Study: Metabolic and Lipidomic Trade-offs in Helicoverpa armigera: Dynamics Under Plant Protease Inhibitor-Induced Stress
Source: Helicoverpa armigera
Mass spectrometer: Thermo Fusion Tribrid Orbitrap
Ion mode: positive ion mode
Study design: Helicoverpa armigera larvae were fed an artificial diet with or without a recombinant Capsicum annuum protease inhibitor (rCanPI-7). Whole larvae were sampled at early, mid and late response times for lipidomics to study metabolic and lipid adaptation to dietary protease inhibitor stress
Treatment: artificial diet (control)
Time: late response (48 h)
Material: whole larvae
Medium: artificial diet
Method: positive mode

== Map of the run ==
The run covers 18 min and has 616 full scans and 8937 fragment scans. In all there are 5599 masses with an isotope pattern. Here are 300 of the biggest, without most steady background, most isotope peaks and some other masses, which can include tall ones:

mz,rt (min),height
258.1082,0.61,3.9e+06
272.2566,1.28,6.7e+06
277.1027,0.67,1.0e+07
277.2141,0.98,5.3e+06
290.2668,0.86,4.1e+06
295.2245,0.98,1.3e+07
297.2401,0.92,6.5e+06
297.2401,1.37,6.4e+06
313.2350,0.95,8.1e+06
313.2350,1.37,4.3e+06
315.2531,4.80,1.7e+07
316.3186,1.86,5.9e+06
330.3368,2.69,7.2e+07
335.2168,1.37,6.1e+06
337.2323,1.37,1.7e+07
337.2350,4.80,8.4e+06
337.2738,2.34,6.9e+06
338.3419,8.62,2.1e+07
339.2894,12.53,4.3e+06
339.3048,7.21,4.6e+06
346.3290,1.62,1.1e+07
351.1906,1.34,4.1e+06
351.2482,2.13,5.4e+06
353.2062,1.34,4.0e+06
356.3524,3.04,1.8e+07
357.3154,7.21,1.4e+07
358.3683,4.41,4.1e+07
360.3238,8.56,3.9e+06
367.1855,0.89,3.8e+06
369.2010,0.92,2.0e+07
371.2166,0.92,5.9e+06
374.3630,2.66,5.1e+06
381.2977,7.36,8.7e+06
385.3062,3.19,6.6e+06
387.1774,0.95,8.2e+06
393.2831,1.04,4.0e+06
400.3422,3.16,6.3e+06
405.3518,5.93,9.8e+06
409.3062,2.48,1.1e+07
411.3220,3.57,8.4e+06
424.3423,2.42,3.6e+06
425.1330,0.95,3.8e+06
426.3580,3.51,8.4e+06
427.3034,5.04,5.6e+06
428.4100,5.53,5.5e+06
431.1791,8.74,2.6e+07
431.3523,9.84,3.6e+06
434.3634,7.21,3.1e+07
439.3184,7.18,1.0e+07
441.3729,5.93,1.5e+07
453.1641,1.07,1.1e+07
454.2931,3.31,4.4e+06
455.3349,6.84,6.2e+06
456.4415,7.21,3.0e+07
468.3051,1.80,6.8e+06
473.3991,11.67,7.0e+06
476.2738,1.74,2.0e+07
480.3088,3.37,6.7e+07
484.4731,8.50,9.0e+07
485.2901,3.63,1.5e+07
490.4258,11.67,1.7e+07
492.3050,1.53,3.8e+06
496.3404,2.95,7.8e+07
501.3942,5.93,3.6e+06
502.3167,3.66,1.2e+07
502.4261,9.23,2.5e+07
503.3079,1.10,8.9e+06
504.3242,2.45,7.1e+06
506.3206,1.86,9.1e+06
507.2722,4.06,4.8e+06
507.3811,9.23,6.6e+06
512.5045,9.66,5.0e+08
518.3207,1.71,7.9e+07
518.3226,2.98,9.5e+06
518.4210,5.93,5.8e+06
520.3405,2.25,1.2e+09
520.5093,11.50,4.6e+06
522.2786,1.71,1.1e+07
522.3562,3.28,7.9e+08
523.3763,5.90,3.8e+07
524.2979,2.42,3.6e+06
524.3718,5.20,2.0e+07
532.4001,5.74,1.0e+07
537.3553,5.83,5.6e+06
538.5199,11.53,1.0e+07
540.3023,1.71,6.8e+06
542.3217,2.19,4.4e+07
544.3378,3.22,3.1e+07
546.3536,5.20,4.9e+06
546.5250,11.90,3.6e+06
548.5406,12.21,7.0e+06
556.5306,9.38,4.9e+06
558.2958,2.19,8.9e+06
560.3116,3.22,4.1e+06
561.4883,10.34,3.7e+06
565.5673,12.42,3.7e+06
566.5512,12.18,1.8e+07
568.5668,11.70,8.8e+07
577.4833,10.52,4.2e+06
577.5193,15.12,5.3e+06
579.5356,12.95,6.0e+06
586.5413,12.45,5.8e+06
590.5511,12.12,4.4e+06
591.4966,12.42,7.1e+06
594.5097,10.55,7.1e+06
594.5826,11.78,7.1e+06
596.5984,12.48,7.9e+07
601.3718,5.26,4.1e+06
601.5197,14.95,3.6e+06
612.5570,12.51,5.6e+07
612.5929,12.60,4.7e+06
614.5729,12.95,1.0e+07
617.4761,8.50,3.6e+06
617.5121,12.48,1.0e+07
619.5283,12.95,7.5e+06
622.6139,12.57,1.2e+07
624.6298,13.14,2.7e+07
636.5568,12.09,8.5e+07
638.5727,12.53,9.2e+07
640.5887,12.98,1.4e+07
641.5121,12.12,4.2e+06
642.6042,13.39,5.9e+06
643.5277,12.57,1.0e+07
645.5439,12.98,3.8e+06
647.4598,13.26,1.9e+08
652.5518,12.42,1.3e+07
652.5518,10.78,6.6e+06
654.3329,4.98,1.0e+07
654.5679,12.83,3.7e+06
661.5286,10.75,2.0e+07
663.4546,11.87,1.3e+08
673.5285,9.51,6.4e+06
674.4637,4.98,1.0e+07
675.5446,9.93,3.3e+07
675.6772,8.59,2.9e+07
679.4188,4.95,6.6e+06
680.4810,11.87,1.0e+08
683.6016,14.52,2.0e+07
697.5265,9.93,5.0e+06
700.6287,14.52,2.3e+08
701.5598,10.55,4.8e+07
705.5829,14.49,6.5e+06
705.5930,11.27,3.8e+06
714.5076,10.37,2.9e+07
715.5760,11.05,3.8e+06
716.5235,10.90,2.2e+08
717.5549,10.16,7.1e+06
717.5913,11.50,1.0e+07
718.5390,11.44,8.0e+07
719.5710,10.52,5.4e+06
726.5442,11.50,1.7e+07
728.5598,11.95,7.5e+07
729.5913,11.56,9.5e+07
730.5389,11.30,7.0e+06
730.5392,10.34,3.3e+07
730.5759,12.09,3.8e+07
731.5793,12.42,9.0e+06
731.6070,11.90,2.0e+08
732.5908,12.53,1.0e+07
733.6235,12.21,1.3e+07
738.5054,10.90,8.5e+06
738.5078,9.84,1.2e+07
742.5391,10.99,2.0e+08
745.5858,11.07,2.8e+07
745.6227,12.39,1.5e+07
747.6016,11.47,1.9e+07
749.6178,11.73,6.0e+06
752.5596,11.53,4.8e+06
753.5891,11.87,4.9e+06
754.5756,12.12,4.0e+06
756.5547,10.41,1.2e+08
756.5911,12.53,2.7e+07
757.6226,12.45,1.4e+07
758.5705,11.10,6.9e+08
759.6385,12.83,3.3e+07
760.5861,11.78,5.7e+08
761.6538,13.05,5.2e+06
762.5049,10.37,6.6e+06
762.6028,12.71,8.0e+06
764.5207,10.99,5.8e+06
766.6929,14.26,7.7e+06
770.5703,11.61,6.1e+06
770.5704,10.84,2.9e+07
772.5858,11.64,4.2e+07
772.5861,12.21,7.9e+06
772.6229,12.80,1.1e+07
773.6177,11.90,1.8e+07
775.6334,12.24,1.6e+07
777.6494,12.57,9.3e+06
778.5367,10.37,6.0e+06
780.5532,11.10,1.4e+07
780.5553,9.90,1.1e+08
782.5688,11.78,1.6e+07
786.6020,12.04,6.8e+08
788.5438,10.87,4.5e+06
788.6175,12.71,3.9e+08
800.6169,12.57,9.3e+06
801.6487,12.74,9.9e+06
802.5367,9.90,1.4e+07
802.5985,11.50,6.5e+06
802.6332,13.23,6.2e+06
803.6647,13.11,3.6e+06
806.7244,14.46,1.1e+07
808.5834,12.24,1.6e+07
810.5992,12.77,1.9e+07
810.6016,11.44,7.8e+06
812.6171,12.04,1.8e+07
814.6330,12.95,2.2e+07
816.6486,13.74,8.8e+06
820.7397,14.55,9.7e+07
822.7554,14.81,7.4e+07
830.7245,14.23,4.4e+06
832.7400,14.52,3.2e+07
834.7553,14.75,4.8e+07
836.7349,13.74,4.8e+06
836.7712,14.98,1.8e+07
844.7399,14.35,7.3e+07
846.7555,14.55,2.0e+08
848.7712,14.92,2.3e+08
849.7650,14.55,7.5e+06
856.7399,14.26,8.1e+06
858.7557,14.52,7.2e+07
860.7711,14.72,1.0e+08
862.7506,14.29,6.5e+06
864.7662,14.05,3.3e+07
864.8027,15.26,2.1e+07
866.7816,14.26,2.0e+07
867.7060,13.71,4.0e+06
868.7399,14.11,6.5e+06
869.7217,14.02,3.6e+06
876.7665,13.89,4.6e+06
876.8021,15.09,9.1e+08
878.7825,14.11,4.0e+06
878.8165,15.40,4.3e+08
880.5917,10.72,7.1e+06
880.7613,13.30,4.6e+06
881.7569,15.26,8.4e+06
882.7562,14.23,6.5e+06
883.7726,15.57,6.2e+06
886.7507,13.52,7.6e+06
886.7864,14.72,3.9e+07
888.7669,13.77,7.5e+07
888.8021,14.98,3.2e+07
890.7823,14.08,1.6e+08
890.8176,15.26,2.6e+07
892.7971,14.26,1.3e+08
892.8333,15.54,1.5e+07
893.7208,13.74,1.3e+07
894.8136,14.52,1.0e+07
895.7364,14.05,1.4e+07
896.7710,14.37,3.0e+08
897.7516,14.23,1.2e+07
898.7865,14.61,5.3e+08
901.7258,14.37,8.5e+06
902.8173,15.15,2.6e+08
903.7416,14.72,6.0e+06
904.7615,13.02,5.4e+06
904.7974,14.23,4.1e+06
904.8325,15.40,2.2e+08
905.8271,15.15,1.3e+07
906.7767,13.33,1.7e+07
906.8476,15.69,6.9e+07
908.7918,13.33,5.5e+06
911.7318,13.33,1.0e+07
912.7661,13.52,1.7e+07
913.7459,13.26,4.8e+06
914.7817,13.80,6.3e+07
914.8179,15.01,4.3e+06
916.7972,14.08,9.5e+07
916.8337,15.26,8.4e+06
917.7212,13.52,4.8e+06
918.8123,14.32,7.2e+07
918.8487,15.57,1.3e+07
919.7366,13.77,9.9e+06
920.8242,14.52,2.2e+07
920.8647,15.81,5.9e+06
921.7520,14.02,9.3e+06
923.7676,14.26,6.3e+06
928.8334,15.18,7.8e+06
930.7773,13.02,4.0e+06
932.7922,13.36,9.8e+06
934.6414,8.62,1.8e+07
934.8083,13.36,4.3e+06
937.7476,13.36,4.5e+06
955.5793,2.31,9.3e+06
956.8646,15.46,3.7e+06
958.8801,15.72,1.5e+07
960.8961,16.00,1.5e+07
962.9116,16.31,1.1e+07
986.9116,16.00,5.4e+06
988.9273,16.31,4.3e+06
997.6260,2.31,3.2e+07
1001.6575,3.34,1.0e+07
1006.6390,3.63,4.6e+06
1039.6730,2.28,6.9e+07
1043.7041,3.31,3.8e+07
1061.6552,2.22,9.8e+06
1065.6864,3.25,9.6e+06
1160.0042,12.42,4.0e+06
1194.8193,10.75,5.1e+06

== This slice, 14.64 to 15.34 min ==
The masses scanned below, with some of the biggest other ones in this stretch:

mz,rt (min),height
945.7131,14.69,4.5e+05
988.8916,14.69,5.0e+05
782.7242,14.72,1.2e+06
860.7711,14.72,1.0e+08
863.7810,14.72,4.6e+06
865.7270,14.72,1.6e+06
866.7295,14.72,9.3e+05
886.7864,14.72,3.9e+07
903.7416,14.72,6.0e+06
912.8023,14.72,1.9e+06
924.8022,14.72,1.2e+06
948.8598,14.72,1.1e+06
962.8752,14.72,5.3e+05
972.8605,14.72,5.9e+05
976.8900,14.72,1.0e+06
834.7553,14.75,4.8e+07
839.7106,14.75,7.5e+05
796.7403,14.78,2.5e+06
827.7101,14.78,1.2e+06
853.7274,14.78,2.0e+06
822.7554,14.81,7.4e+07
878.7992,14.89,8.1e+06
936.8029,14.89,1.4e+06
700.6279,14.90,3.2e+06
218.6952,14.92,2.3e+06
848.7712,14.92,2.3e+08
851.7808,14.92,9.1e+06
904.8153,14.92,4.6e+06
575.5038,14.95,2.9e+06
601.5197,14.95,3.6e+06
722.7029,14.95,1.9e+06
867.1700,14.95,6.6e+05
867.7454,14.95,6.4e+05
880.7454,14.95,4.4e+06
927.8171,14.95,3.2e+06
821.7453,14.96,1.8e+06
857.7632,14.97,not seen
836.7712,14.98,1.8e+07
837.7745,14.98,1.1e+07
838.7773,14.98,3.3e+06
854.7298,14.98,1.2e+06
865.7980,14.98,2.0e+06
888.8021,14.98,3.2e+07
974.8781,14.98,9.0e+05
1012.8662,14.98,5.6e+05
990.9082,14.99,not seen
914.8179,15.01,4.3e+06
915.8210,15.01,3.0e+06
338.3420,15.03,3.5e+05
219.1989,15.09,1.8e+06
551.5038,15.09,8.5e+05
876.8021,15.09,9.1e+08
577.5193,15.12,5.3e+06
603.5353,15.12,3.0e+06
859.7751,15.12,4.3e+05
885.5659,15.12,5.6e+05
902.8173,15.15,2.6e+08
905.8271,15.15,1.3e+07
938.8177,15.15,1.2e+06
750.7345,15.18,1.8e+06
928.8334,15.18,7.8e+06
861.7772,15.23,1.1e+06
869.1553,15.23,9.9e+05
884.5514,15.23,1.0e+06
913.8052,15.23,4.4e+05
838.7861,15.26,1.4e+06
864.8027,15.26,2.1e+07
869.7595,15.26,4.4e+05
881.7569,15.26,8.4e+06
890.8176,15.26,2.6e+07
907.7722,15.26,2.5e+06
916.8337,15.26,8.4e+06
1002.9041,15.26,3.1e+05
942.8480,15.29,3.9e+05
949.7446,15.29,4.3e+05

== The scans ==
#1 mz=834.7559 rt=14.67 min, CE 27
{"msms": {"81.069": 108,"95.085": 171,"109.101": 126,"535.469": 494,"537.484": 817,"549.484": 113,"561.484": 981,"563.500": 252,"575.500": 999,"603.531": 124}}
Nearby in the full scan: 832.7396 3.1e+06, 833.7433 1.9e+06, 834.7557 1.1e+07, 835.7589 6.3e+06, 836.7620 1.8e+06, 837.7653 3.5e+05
[M+NH4]+ of TG 49:2, C52H96O6 (rule-based lipid annotation).
Fragment ions: 81.069 C6H9+; 95.085 C7H11+; 109.101 C8H13+; 535.469 C34H63O4+; 537.484 C34H65O4+; 549.484 C35H65O4+; 561.484 C36H65O4+; 563.500 C36H67O4+; 575.500 C37H67O4+; 603.531 C39H71O4+

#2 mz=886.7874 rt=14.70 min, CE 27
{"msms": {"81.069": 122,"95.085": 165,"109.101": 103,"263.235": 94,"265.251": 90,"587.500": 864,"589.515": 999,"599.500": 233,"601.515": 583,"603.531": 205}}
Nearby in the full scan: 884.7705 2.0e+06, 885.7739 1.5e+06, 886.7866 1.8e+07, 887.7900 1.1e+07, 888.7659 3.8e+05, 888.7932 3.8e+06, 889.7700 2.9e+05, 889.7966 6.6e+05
triacylglycerol; TG 53:4; C56H100O6; [M+NH4]+.
Fragment ions: 81.069 C6H9+; 95.085 C7H11+; 109.101 C8H13+; 263.235 C18H31O+; 265.251 C18H33O+; 587.500 C38H67O4+; 589.515 C38H69O4+; 599.500 C39H67O4+; 601.515 C39H69O4+; 603.531 C39H71O4+

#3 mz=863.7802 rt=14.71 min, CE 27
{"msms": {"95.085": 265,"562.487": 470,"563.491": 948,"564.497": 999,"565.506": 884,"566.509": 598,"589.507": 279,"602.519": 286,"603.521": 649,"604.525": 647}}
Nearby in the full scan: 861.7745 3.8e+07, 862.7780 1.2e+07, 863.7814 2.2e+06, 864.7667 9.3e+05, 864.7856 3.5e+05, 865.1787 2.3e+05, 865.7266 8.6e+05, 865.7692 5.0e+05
Ion formula C53H103N2O6+; adduct and structure open. This ion alone may not settle the call. Estimated probability 0.98.
Fragment ions: 95.085 C7H11+; 564.497 C35H66NO4+; 566.509 C35H68NO4+; 604.525 C38H70NO4+

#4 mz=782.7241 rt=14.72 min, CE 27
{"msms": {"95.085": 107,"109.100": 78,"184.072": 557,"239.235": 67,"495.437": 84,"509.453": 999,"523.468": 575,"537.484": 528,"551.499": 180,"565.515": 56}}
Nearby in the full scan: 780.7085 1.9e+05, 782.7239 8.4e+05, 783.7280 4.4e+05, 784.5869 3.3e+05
Lipid: TG 45:0 (C48H92O6, [M+NH4]+). Sum composition; the individual chains are not resolved.
Fragment ions: 95.085 C7H11+; 109.100 C8H13+; 239.235 C16H31O+; 495.437 C31H59O4+; 509.453 C32H61O4+; 523.468 C33H63O4+; 537.484 C34H65O4+; 551.499 C35H67O4+; 565.515 C36H69O4+

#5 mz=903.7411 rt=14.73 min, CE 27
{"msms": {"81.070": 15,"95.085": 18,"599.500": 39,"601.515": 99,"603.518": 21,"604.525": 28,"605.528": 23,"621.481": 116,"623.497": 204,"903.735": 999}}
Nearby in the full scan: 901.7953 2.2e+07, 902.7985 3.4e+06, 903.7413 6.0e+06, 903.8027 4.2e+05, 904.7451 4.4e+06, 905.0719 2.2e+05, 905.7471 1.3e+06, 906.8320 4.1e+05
Likely formula C57H100O6 ([M+Na]+, ion C57H100NaO6+). Estimated probability 0.94. Class: Glycerolipids.
Fragment ions: 81.070 C6H9+; 95.085 C7H11+; 605.528 C42H69O2+; 621.481 C39H66NaO4+; 623.497 C39H68NaO4+; 903.735 C57H100NaO6+ precursor

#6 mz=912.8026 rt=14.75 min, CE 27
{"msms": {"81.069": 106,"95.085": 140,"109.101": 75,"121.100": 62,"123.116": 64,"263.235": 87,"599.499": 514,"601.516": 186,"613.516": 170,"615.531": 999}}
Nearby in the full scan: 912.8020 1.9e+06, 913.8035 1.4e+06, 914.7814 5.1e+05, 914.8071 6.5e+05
Level 3: TG 55:5 | C58H102O6 | [M+NH4]+. Sum composition; the individual chains are not resolved.
Fragment ions: 81.069 C6H9+; 95.085 C7H11+; 109.101 C8H13+; 121.100 C9H13+; 123.116 C9H15+; 263.235 C18H31O+; 599.499 C39H67O4+; 601.516 C39H69O4+; 613.516 C40H69O4+; 615.531 C40H71O4+

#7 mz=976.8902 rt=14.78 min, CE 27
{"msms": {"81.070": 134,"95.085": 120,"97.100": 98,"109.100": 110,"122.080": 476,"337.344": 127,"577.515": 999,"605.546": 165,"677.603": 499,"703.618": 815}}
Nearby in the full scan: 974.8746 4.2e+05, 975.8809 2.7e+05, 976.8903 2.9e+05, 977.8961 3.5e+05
Level 4: C61H118NO7+.
Fragment ions: 81.070 C6H9+; 95.085 C7H11+; 97.100 C7H13+; 109.100 C8H13+; 122.080 C4H12NO3+; 337.344 C23H45O+; 577.515 C37H69O4+; 605.546 C39H73O4+; 677.603 C43H81O5+; 703.618 C45H83O5+

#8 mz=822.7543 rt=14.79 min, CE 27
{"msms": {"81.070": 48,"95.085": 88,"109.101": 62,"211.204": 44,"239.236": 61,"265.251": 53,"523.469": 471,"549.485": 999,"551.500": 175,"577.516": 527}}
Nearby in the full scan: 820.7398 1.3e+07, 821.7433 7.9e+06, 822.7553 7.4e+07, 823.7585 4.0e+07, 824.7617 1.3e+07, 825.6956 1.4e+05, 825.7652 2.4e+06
triacylglycerol; TG 48:1; C51H96O6; [M+NH4]+. Only the total of carbons and double bonds is known.
Fragment ions: 81.070 C6H9+; 95.085 C7H11+; 109.101 C8H13+; 211.204 C14H27O+; 239.236 C16H31O+; 265.251 C18H33O+; 523.469 C33H63O4+; 549.485 C35H65O4+; 551.500 C35H67O4+; 577.516 C37H69O4+

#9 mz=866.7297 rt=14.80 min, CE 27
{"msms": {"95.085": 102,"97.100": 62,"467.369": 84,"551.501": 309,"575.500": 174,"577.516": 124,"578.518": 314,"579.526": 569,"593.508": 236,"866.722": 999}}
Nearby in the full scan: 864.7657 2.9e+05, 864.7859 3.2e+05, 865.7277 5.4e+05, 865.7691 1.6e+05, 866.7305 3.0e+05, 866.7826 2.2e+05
Tentative composition C54H98NaO6+. What was isolated is the M+1 isotope of that ion. Estimated probability 0.74.

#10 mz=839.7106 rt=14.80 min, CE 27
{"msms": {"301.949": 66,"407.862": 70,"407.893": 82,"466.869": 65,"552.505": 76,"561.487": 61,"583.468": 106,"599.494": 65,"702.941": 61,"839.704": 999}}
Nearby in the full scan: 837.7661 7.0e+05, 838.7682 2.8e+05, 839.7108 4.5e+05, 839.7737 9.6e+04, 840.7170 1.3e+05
Elutes with scan 1, and the two masses fit one molecule, C52H96O6, as [M+NH4]+ there and [M+Na]+ here. That would make the ion C52H96NaO6+.

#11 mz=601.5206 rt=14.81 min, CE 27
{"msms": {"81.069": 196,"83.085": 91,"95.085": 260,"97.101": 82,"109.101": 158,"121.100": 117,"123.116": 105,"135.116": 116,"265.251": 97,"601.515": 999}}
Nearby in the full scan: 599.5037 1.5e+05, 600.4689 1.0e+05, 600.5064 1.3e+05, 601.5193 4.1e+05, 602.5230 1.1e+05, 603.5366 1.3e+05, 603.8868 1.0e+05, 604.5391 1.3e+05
Likely formula C39H70O5 ([M+H-H2O]+, ion C39H69O4+). Estimated probability 0.94.
Fragment ions: 81.069 C6H9+; 83.085 C6H11+; 95.085 C7H11+; 97.101 C7H13+; 109.101 C8H13+; 121.100 C9H13+; 123.116 C9H15+; 135.116 C10H15+; 265.251 C18H33O+; 601.515 C39H69O4+ precursor

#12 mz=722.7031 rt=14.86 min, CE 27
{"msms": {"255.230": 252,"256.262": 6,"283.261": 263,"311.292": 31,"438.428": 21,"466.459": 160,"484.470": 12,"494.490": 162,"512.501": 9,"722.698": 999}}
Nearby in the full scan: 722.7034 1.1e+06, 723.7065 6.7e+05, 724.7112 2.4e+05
Tentative composition C46H92NO4+. Estimated probability 0.53.
Fragment ions: 255.230 C16H31O2+; 283.261 C18H35O2+; 311.292 C20H39O2+; 438.428 C28H56NO2+; 466.459 C30H60NO2+; 484.470 C30H62NO3+; 494.490 C32H64NO2+; 722.698 C46H92NO4+ precursor

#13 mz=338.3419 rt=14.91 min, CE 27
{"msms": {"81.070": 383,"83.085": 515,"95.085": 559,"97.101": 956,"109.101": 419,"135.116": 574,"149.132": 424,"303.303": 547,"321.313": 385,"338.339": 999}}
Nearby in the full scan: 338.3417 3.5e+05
Likely formula C22H43NO ([M+H]+, ion C22H44NO+). Estimated probability 0.92. Class: Fatty Acyls.
Fragment ions: 81.070 C6H9+; 83.085 C6H11+; 95.085 C7H11+; 97.101 C7H13+; 109.101 C8H13+; 135.116 C10H15+; 149.132 C11H17+; 303.303 C22H39+ loss of H2O + NH3; 321.313 C22H41O+ loss of NH3; 338.339 C22H44NO+ precursor

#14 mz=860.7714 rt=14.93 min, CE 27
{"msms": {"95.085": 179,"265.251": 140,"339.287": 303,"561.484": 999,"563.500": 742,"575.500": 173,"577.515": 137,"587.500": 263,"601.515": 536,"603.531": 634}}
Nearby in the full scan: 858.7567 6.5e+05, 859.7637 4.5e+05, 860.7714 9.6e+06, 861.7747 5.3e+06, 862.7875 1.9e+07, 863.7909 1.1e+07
[M+NH4]+ of TG 51:3, C54H98O6 (rule-based lipid annotation).
Fragment ions: 95.085 C7H11+; 265.251 C18H33O+; 339.287 C21H39O3+; 561.484 C36H65O4+; 563.500 C36H67O4+; 575.500 C37H67O4+; 577.515 C37H69O4+; 587.500 C38H67O4+; 601.515 C39H69O4+; 603.531 C39H71O4+

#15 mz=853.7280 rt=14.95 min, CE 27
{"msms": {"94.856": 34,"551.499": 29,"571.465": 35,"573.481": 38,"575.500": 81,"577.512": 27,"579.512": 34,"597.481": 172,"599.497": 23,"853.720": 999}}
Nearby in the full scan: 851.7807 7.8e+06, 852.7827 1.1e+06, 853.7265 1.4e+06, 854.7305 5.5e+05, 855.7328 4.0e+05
Likely formula C53H98O6 ([M+Na]+, ion C53H98NaO6+). Estimated probability 0.90. Class: Glycerolipids.
Fragment ions: 571.465 C35H64NaO4+; 573.481 C35H66NaO4+; 577.512 C35H70NaO4+; 597.481 C37H66NaO4+; 599.497 C37H68NaO4+; 853.720 C53H98NaO6+ precursor

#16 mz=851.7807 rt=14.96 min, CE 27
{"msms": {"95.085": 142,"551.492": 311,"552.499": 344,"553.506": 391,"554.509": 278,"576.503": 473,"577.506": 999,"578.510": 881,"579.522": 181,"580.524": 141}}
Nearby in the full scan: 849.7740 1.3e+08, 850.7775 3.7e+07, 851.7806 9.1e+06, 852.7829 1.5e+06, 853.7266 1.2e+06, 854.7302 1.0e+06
Tentative composition C52H103N2O6+. This ion alone may not settle the call.

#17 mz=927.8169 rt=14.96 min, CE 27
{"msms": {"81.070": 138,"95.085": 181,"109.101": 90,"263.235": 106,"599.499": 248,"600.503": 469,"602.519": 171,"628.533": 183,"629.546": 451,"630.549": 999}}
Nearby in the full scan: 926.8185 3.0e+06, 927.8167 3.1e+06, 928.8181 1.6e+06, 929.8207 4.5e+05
Ion formula C59H108NO6+; adduct and structure open. What was isolated is the M+1 isotope of that ion.

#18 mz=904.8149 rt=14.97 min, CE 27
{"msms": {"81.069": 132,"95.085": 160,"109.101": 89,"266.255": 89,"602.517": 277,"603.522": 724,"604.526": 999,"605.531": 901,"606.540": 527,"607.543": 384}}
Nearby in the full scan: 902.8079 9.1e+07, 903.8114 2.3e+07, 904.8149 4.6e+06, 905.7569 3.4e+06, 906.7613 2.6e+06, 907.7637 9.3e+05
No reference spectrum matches. Formula: undetermined. Fragments with one fitting formula: 109.101 C8H13+, 95.085 C7H11+, 81.069 C6H9+.

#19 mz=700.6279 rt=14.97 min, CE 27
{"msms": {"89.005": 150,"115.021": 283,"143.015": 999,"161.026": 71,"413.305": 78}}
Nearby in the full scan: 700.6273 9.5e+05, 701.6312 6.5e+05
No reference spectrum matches. Ranked ion formulas (unconfirmed): C42H86NO4S+, score 0.22.

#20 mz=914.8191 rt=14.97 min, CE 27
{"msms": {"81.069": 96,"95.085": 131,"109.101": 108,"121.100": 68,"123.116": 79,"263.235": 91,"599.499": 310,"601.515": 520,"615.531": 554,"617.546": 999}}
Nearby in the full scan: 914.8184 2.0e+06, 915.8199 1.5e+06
[M+NH4]+ of TG 55:4, C58H104O6 (rule-based lipid annotation).
Fragment ions: 81.069 C6H9+; 95.085 C7H11+; 109.101 C8H13+; 121.100 C9H13+; 123.116 C9H15+; 263.235 C18H31O+; 599.499 C39H67O4+; 601.515 C39H69O4+; 615.531 C40H71O4+; 617.546 C40H73O4+

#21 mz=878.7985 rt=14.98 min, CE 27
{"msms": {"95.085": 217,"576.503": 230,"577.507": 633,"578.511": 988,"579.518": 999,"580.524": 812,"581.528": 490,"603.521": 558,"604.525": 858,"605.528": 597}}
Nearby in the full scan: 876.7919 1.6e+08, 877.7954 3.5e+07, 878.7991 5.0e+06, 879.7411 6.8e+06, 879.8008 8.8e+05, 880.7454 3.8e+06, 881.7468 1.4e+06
Tentative composition C55H106NO6+. What was isolated is the M+2 isotope of that ion. Estimated probability 0.62.

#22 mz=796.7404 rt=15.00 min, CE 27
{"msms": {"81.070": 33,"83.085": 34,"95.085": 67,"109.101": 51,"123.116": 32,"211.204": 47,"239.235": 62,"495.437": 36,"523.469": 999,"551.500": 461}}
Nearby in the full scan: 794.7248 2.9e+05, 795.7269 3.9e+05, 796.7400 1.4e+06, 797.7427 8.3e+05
[M+NH4]+ of TG 46:0, C49H94O6 (rule-based lipid annotation). Only the total of carbons and double bonds is known.
Fragment ions: 95.085 C7H11+; 109.101 C8H13+; 211.204 C14H27O+; 239.235 C16H31O+; 523.469 C33H63O4+; 551.500 C35H67O4+

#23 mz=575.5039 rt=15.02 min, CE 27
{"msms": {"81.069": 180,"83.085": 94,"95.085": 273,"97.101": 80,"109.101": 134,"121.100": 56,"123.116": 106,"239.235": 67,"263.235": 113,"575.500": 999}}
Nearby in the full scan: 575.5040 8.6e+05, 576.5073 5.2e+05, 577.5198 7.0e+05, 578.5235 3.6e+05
Tentative composition C37H67O4+. The call may need more than this one scan. Estimated probability 0.68.
Fragment ions: 81.069 C6H9+; 83.085 C6H11+; 95.085 C7H11+; 97.101 C7H13+; 109.101 C8H13+; 121.100 C9H13+; 123.116 C9H15+; 239.235 C16H31O+; 263.235 C18H31O+; 575.500 C37H67O4+ precursor

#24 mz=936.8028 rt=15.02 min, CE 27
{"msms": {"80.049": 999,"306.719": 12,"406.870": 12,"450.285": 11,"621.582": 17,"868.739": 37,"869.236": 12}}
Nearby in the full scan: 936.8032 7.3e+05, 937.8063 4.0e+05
Tentative composition C60H106NO6+. Estimated probability 0.85.

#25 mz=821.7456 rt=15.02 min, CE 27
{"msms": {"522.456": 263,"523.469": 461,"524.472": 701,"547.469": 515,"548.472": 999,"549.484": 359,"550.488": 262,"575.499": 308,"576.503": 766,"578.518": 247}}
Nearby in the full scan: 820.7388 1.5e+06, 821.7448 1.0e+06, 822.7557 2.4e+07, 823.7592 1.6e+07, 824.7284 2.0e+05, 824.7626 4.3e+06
Tentative composition C51H98NO6+. What was isolated is the M+1 isotope of that ion.

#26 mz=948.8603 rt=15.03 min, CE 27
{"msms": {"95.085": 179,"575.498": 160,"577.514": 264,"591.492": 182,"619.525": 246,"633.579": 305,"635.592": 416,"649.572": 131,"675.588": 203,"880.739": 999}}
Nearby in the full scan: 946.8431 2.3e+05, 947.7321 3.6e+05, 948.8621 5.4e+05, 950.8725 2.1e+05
Ion formula C59H114NO7+; adduct and structure open. Estimated probability 0.92.
Fragment ions: 95.085 C7H11+; 575.498 C37H67O4+; 577.514 C37H69O4+; 619.525 C39H71O5+; 633.579 C41H77O4+; 635.592 C41H79O4+; 649.572 C41H77O5+; 675.588 C43H79O5+

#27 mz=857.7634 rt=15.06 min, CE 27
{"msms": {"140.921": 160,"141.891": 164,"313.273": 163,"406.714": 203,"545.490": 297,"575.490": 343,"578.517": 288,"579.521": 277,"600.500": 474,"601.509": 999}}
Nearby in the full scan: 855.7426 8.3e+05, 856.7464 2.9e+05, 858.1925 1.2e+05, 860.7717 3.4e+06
Tentative composition C55H101O6+. This scan alone may not settle the call.

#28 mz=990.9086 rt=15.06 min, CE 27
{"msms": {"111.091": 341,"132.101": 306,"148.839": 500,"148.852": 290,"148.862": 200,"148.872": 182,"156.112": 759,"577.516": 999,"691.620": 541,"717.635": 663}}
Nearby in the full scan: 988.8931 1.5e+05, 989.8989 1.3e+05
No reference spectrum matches. Formula: undetermined. Fragments with one fitting formula: 156.112 C7H14N3O+, 132.101 C6H14NO2+, 111.091 C6H11N2+.

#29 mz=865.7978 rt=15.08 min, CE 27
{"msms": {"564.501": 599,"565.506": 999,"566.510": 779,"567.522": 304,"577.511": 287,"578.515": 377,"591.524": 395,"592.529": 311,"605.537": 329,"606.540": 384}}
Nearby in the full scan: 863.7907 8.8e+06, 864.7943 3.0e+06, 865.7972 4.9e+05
Ion formula C53H105N2O6+; adduct and structure open. This ion alone may not settle the call. Estimated probability 0.98.
Fragment ions: 566.510 C35H68NO4+; 577.511 C32H69N2O6+; 592.529 C37H70NO4+; 606.540 C38H72NO4+

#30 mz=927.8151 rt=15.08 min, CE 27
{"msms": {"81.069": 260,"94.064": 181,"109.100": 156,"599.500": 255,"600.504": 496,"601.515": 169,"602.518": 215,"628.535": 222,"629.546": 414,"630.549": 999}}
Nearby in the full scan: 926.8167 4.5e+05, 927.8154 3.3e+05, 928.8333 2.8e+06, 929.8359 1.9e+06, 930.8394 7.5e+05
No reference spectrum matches. Formula: undetermined. Fragments with one fitting formula: 109.100 C8H13+, 94.064 C6H8N+, 81.069 C6H9+.

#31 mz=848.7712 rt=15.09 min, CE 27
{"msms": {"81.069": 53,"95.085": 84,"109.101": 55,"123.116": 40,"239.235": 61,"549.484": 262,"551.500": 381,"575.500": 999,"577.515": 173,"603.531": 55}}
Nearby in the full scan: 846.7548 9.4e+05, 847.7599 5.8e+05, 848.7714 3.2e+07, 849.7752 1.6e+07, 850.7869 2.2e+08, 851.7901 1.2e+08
Level 3: TG 50:2 | C53H98O6 | [M+NH4]+. Only the total of carbons and double bonds is known.
Fragment ions: 81.069 C6H9+; 95.085 C7H11+; 109.101 C8H13+; 123.116 C9H15+; 239.235 C16H31O+; 549.484 C35H65O4+; 551.500 C35H67O4+; 575.500 C37H67O4+; 577.515 C37H69O4+; 603.531 C39H71O4+

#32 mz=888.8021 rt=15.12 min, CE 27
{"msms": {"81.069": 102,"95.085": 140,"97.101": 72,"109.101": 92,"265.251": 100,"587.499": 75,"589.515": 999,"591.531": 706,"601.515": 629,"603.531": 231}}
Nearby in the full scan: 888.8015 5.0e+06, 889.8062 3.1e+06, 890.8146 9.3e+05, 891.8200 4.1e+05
triacylglycerol; TG 53:3; C56H102O6; [M+NH4]+.
Fragment ions: 81.069 C6H9+; 95.085 C7H11+; 97.101 C7H13+; 109.101 C8H13+; 265.251 C18H33O+; 587.499 C38H67O4+; 589.515 C38H69O4+; 591.531 C38H71O4+; 601.515 C39H69O4+; 603.531 C39H71O4+

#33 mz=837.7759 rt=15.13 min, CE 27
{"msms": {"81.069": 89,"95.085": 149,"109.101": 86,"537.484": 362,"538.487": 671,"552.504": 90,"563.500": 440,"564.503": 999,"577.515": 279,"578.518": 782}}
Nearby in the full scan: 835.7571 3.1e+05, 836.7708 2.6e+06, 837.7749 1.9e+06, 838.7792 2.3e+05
Ion formula C52H102NO6+; adduct and structure open. What was isolated is the M+1 isotope of that ion.

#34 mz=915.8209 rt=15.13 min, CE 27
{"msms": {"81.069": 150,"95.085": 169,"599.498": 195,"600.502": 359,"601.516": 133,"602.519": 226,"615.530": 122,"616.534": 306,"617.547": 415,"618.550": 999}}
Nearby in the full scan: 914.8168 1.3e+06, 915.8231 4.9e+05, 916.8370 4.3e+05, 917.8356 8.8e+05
Ion formula C58H108NO6+; adduct and structure open. What was isolated is the M+1 isotope of that ion.

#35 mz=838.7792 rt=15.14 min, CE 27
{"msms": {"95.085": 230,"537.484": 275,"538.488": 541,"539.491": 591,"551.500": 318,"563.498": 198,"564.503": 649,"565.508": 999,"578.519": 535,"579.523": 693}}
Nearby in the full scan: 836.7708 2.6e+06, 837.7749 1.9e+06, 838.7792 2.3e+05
Tentative composition C52H102NO6+. What was isolated is the M+2 isotope of that ion.

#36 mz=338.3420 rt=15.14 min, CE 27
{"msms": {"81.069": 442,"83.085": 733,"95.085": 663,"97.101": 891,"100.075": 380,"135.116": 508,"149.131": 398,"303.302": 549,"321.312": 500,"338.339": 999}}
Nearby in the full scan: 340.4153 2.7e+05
Likely formula C22H43NO ([M+H]+, ion C22H44NO+). Estimated probability 0.96.
Fragment ions: 81.069 C6H9+; 83.085 C6H11+; 95.085 C7H11+; 97.101 C7H13+; 100.075 C5H10NO+; 135.116 C10H15+; 149.131 C11H17+; 303.302 C22H39+ loss of H2O + NH3; 321.312 C22H41O+ loss of NH3; 338.339 C22H44NO+ precursor

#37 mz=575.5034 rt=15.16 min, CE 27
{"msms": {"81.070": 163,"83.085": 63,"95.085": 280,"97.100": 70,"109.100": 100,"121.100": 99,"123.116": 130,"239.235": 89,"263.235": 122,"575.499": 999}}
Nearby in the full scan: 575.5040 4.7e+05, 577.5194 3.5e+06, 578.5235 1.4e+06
Likely formula C37H68O5 ([M+H-H2O]+, ion C37H67O4+). Estimated probability 0.90. Class: Glycerolipids.
Fragment ions: 81.070 C6H9+; 83.085 C6H11+; 95.085 C7H11+; 97.100 C7H13+; 109.100 C8H13+; 121.100 C9H13+; 123.116 C9H15+; 239.235 C16H31O+; 263.235 C18H31O+; 575.499 C37H67O4+ precursor

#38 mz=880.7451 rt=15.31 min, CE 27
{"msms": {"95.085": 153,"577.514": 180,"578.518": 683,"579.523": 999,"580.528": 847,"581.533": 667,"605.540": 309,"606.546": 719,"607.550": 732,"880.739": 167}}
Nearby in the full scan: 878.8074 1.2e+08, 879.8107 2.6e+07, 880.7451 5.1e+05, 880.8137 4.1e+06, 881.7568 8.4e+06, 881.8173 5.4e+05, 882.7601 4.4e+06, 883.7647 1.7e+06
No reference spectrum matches. Formula: undetermined. Fragments with one fitting formula: 95.085 C7H11+. The spectrum may be mixed.

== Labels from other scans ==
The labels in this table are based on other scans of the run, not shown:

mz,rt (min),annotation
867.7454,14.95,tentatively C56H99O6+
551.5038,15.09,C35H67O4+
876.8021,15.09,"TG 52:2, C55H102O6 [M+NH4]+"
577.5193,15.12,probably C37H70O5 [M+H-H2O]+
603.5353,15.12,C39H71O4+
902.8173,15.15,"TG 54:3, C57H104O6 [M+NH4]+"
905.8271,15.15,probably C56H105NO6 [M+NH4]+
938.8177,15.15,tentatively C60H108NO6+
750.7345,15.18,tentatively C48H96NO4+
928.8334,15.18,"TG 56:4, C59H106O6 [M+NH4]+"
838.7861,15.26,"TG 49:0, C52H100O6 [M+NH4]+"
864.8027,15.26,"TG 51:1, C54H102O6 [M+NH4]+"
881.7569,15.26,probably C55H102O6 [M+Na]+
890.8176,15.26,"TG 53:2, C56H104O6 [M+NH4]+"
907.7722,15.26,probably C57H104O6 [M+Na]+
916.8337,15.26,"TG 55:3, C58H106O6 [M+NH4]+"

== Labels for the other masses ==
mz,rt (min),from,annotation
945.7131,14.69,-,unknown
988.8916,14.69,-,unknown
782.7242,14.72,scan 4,"TG 45:0, C48H92O6 [M+NH4]+"
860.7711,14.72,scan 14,"TG 51:3, C54H98O6 [M+NH4]+"
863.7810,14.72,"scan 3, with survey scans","probably an isotope peak of 860.7711, and not the ion that its scan alone suggests"
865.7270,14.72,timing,probably [M+Na]+ of the molecule that gives 860.7711 (TG 51:3)
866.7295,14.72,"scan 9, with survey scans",probably an isotope peak of 865.7270
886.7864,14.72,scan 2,"TG 53:4, C56H100O6 [M+NH4]+"
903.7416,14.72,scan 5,probably C57H100O6 [M+Na]+
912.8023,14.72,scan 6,"TG 55:5, C58H102O6 [M+NH4]+"
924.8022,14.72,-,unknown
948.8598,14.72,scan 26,C59H114NO7+
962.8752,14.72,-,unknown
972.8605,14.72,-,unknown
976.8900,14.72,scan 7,C61H118NO7+
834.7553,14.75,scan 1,"TG 49:2, C52H96O6 [M+NH4]+"
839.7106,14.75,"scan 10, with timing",probably [M+Na]+ of the molecule that gives 834.7553 (TG 49:2)
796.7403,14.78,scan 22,"TG 46:0, C49H94O6 [M+NH4]+"
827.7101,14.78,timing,probably [M+Na]+ of the molecule that gives 822.7554 (TG 48:1)
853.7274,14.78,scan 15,probably C53H98O6 [M+Na]+
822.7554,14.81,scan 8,"TG 48:1, C51H96O6 [M+NH4]+"
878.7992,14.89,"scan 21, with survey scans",probably an isotope peak of 874.7870
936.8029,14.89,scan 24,tentatively C60H106NO6+
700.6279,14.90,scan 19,unknown
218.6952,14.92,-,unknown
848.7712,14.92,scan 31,"TG 50:2, C53H98O6 [M+NH4]+"
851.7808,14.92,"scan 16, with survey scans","probably an isotope peak of 848.7712, and not the ion that its scan alone suggests"
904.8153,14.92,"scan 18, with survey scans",probably an isotope peak of 903.8115
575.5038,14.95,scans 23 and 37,probably C37H68O5 [M+H-H2O]+
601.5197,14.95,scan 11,probably C39H70O5 [M+H-H2O]+
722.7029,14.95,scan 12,tentatively C46H92NO4+
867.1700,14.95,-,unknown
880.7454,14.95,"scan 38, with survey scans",probably an isotope peak of 879.7413
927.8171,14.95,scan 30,unknown
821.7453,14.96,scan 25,perhaps an isotope peak of C51H98NO6+
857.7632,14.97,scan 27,"tentatively C55H101O6+ (not in the survey scan, so doubtful)"
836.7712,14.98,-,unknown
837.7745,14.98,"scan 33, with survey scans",probably an isotope peak of 836.7712
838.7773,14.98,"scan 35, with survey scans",probably an isotope peak of 836.7712
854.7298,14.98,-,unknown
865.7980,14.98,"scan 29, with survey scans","probably an isotope peak of 862.7871, and not the ion that its scan alone suggests"
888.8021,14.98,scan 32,"TG 53:3, C56H102O6 [M+NH4]+"
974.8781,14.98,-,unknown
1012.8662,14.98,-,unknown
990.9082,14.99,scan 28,unknown
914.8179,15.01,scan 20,"TG 55:4, C58H104O6 [M+NH4]+"
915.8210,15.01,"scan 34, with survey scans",probably an isotope peak of 914.8179
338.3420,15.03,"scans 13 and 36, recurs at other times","probably C22H43NO [M+H]+ (perhaps background, or a peak's tail)"
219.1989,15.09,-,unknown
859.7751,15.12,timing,probably [M+H]+ of the molecule that gives 876.8021 (TG 52:2)
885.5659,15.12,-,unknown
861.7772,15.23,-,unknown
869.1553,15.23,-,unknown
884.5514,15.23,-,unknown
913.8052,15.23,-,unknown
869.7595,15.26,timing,probably [M+Na]+ of the molecule that gives 864.8027 (TG 51:1)
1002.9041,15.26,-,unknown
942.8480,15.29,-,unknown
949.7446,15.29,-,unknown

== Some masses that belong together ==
- At 14.72 min, 2 masses probably come from one molecule, TG 51:3 (C54H98O6): 860.7711 [M+NH4]+ and 865.7270 [M+Na]+.
- At 14.75 min, 2 masses probably come from one molecule, TG 49:2 (C52H96O6): 834.7553 [M+NH4]+ and 839.7106 [M+Na]+.
- At 14.81 min, 2 masses probably come from one molecule, TG 48:1 (C51H96O6): 822.7554 [M+NH4]+ and 827.7101 [M+Na]+.
- At 15.09 min, 2 masses probably come from one molecule, TG 52:2 (C55H102O6): 876.8021 [M+NH4]+ and 859.7751 [M+H]+.
- At 15.26 min, 2 masses probably come from one molecule, TG 51:1 (C54H102O6): 864.8027 [M+NH4]+ and 869.7595 [M+Na]+.